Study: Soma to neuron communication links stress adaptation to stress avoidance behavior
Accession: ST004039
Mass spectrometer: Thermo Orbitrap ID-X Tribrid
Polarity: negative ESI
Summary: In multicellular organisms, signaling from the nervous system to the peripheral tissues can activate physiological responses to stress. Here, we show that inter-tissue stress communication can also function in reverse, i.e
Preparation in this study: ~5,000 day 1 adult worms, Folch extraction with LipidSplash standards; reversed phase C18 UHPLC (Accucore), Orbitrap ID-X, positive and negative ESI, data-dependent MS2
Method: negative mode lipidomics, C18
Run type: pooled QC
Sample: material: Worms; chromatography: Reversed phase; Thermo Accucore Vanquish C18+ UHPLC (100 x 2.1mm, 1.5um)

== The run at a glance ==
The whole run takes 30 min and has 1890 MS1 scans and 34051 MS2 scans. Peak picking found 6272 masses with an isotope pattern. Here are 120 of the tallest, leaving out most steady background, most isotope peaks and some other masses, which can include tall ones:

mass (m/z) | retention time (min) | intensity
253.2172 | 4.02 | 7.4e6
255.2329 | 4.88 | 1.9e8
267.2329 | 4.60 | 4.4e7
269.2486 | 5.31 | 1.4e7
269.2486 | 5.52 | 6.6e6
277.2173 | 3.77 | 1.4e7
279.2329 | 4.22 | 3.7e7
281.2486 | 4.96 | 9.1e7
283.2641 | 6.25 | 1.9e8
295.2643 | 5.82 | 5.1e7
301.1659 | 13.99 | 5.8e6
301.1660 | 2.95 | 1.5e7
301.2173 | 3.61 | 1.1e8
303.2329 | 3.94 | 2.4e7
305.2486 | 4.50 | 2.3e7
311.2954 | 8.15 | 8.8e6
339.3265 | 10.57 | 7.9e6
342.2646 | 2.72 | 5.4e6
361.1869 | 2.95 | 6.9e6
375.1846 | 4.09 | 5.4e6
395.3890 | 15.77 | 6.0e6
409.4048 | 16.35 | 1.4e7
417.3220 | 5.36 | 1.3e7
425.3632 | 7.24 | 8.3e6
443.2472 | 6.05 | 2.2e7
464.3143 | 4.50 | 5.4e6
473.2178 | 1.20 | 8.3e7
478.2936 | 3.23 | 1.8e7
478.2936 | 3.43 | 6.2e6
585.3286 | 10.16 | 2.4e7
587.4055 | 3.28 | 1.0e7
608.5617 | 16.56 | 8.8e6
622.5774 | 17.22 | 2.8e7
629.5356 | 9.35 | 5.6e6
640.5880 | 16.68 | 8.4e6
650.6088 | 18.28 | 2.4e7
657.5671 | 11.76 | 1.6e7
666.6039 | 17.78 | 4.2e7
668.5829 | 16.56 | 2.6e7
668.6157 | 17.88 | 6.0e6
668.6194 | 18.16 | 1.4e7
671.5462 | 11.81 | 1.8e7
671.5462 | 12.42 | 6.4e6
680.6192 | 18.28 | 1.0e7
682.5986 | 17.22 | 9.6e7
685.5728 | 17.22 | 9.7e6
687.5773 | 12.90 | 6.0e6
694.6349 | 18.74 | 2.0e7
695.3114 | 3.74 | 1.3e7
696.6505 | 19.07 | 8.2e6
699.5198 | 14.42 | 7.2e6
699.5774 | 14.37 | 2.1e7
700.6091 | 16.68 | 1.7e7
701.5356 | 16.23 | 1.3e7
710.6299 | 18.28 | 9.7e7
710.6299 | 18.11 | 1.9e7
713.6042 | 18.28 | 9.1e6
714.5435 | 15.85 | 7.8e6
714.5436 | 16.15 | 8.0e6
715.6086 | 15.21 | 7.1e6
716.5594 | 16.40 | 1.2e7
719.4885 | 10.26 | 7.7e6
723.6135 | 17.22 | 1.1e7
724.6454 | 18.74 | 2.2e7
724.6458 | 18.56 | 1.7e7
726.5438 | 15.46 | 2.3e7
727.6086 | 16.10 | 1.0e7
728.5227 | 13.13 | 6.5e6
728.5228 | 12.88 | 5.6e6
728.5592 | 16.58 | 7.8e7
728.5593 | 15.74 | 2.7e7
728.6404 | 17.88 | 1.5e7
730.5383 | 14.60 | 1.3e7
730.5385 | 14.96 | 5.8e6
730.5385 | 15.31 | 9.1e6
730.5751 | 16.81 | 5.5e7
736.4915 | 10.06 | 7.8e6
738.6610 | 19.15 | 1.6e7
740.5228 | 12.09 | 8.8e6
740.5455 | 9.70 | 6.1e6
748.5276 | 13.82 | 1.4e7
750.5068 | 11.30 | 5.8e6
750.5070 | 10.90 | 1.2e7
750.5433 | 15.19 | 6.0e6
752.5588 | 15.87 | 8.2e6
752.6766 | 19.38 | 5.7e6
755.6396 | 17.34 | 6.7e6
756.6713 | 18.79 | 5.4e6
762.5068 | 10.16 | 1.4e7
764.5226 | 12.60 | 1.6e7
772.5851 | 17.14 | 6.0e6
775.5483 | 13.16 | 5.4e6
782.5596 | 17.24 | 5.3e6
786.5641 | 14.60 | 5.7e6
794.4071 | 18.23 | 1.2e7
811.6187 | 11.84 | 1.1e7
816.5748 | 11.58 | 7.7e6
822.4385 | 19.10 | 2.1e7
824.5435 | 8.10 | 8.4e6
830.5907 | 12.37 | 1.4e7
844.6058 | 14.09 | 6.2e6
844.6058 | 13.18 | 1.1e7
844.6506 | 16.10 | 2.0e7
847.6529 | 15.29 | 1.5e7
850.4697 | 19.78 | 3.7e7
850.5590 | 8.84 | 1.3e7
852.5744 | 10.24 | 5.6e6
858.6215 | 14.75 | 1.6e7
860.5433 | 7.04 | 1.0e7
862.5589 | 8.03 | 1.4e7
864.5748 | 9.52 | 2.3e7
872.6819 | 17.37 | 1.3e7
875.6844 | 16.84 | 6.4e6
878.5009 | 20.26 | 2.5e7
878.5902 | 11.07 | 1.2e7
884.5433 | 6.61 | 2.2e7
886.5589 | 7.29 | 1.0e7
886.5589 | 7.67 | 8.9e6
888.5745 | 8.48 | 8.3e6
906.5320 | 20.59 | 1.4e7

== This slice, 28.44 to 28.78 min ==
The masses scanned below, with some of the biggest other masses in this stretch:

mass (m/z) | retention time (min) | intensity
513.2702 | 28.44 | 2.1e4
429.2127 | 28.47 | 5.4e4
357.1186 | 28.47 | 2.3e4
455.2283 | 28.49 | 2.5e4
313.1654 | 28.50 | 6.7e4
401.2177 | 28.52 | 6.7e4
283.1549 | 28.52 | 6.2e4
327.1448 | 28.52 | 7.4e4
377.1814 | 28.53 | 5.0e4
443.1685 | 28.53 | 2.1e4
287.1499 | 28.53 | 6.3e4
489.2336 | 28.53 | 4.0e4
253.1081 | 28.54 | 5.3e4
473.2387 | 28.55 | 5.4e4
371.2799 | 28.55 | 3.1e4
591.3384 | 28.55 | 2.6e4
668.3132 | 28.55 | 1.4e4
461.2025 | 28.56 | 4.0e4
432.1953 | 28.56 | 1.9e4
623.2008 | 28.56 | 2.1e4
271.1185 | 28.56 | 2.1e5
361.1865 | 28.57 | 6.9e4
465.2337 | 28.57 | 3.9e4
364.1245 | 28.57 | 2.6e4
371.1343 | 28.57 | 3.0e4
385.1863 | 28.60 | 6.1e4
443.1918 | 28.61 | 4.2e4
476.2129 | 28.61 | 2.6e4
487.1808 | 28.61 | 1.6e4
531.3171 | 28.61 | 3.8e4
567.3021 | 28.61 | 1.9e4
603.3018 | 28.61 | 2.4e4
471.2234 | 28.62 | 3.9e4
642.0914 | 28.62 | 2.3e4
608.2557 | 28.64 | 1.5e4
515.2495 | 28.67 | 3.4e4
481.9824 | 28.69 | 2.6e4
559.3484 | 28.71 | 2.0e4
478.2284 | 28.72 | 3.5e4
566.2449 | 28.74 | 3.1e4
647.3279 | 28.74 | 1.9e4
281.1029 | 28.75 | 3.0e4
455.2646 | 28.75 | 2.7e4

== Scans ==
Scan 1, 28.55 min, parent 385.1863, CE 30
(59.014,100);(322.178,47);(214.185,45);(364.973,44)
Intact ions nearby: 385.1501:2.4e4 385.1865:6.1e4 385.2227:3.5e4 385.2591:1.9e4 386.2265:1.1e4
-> The ion is C19H29O8-. This scan alone may not settle the call. Confidence 0.95. The spectrum may be mixed.
Peaks: 59.014 = C2H3O2-; 322.178 = C18H26O5-•

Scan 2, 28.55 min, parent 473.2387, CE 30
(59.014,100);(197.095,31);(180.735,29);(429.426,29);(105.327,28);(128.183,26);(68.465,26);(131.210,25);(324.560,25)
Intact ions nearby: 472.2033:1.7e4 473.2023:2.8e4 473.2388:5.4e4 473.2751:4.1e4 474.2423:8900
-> Ion formula probably C23H37O10-. This scan alone may not settle the call. Much of the strong signal is not assigned to this ion. The spectrum may be mixed.

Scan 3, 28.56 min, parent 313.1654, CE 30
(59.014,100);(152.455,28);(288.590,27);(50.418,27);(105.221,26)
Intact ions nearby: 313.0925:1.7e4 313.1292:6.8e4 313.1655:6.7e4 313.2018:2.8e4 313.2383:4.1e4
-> The ion is C16H25O6-. This scan alone may not settle the call. Much of the strong signal is not assigned to this ion. The spectrum may be mixed.

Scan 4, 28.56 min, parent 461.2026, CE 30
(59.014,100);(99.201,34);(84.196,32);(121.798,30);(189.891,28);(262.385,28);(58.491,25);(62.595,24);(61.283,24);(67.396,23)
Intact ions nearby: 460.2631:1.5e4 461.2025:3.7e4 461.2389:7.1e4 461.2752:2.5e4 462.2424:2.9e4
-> Ion formula probably C21H33O11-. This scan alone may not settle the call. Much of the strong signal is not assigned to this ion. The spectrum may be mixed.

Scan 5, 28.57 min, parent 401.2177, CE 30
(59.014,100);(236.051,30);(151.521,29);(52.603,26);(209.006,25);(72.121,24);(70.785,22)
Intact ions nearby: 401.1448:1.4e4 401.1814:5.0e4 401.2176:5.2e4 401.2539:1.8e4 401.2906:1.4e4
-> Ion formula probably C20H33O8-. Much of the strong signal is not assigned to this ion. The spectrum may be mixed.

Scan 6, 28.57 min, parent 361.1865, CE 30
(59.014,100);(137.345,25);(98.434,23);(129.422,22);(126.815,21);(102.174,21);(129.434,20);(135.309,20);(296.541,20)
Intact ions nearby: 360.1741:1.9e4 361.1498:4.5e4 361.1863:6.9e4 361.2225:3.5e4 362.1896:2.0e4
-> Ion formula probably C17H29O8-. This scan alone may not settle the call. Much of the strong signal is not assigned to this ion. The spectrum may be mixed.

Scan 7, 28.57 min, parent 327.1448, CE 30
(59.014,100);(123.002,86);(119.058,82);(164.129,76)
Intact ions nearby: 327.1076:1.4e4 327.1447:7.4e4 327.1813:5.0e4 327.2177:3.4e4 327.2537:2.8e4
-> Ion formula probably C16H23O7-. This scan alone may not settle the call. The spectrum may be mixed.

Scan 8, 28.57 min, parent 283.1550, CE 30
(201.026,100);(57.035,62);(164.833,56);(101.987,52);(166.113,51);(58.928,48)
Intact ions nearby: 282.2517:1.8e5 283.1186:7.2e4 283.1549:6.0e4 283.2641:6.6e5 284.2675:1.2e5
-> Ion formula probably C15H23O5-. This scan alone may not settle the call. The spectrum may be mixed.

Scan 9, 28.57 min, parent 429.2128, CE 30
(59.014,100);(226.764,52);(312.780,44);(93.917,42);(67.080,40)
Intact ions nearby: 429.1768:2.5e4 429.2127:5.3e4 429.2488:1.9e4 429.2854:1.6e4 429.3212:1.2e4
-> Ion formula probably C21H33O9-. This scan alone may not settle the call. Much of the strong signal is not assigned to this ion. The spectrum may be mixed.

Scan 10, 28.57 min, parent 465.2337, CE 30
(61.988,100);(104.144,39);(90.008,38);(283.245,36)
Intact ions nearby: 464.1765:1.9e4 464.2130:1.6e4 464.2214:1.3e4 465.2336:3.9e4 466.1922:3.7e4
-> Ion formula probably C21H37O11-. This ion alone may not settle the call. Much of the strong signal is not assigned to this ion.

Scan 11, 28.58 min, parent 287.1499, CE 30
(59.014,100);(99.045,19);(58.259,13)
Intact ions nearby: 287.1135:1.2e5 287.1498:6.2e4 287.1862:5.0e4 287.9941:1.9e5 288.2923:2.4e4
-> The ion is C14H23O6-. Confidence 0.97. The spectrum may be mixed.
Peaks: 59.014 = C2H3O2-; 99.045 = C5H7O2-

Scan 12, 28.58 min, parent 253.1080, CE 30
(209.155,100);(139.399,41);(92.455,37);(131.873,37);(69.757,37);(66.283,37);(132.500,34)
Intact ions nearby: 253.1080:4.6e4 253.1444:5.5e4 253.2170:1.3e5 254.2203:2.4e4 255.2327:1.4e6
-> Ion formula probably C13H17O5-. This ion alone may not settle the call. The spectrum may be mixed.

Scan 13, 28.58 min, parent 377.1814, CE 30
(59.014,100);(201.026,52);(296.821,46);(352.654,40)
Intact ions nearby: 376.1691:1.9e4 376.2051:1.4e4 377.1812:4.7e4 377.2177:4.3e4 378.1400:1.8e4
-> Ion formula probably C17H29O9-. This scan alone may not settle the call. Confidence 0.77. The spectrum may be mixed.
Peaks: 59.014 = C2H3O2-

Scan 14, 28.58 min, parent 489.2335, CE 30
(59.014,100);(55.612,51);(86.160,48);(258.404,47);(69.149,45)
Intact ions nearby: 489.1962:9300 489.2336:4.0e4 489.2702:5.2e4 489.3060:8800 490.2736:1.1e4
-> Ion formula probably C23H37O11-. This ion alone may not settle the call. Much of the strong signal is not assigned to this ion. The spectrum may be mixed.

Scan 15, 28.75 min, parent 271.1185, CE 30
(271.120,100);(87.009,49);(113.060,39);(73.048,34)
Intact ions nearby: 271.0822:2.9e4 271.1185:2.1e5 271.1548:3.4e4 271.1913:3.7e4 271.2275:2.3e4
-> Ion formula probably C13H19O6-. Confidence 0.52.
Peaks: 87.009 = C3H3O3-; 113.060 = C6H9O2-; 271.120 = C13H19O6- (precursor)

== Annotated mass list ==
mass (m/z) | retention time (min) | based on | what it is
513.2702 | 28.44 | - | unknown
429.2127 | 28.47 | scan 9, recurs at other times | tentatively C21H33O9- (the spectrum may be mixed) (perhaps background, or a peak's tail)
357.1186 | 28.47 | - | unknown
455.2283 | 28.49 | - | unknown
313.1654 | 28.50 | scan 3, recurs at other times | probably C16H25O6- (the spectrum may be mixed) (perhaps background, or a peak's tail)
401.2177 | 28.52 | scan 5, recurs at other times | tentatively C20H33O8- (the spectrum may be mixed) (perhaps background, or a peak's tail)
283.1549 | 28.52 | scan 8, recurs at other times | tentatively C15H23O5- (the spectrum may be mixed) (perhaps background, or a peak's tail)
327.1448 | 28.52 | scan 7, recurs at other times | tentatively C16H23O7- (the spectrum may be mixed) (perhaps background, or a peak's tail)
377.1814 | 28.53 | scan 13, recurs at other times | tentatively C17H29O9- (the spectrum may be mixed) (perhaps background, or a peak's tail)
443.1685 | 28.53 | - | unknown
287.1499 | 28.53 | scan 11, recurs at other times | C14H23O6- (the spectrum may be mixed) (perhaps background, or a peak's tail)
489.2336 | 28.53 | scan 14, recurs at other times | tentatively C23H37O11- (the spectrum may be mixed) (perhaps background, or a peak's tail)
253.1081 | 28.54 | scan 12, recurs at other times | tentatively C13H17O5- (the spectrum may be mixed) (perhaps background, or a peak's tail)
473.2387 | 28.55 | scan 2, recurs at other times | tentatively C23H37O10- (the spectrum may be mixed) (perhaps background, or a peak's tail)
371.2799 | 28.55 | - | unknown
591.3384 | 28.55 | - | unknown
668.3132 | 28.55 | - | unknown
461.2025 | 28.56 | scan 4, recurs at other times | tentatively C21H33O11- (the spectrum may be mixed) (perhaps background, or a peak's tail)
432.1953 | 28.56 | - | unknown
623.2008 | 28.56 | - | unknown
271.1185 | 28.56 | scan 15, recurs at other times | tentatively C13H19O6- (perhaps background, or a peak's tail)
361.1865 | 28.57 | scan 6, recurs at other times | tentatively C17H29O8- (the spectrum may be mixed) (perhaps background, or a peak's tail)
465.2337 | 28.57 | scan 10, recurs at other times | tentatively C21H37O11- (the spectrum may be mixed) (perhaps background, or a peak's tail)
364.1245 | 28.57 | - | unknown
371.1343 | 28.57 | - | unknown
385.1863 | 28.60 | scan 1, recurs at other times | probably C19H29O8- (the spectrum may be mixed) (perhaps background, or a peak's tail)
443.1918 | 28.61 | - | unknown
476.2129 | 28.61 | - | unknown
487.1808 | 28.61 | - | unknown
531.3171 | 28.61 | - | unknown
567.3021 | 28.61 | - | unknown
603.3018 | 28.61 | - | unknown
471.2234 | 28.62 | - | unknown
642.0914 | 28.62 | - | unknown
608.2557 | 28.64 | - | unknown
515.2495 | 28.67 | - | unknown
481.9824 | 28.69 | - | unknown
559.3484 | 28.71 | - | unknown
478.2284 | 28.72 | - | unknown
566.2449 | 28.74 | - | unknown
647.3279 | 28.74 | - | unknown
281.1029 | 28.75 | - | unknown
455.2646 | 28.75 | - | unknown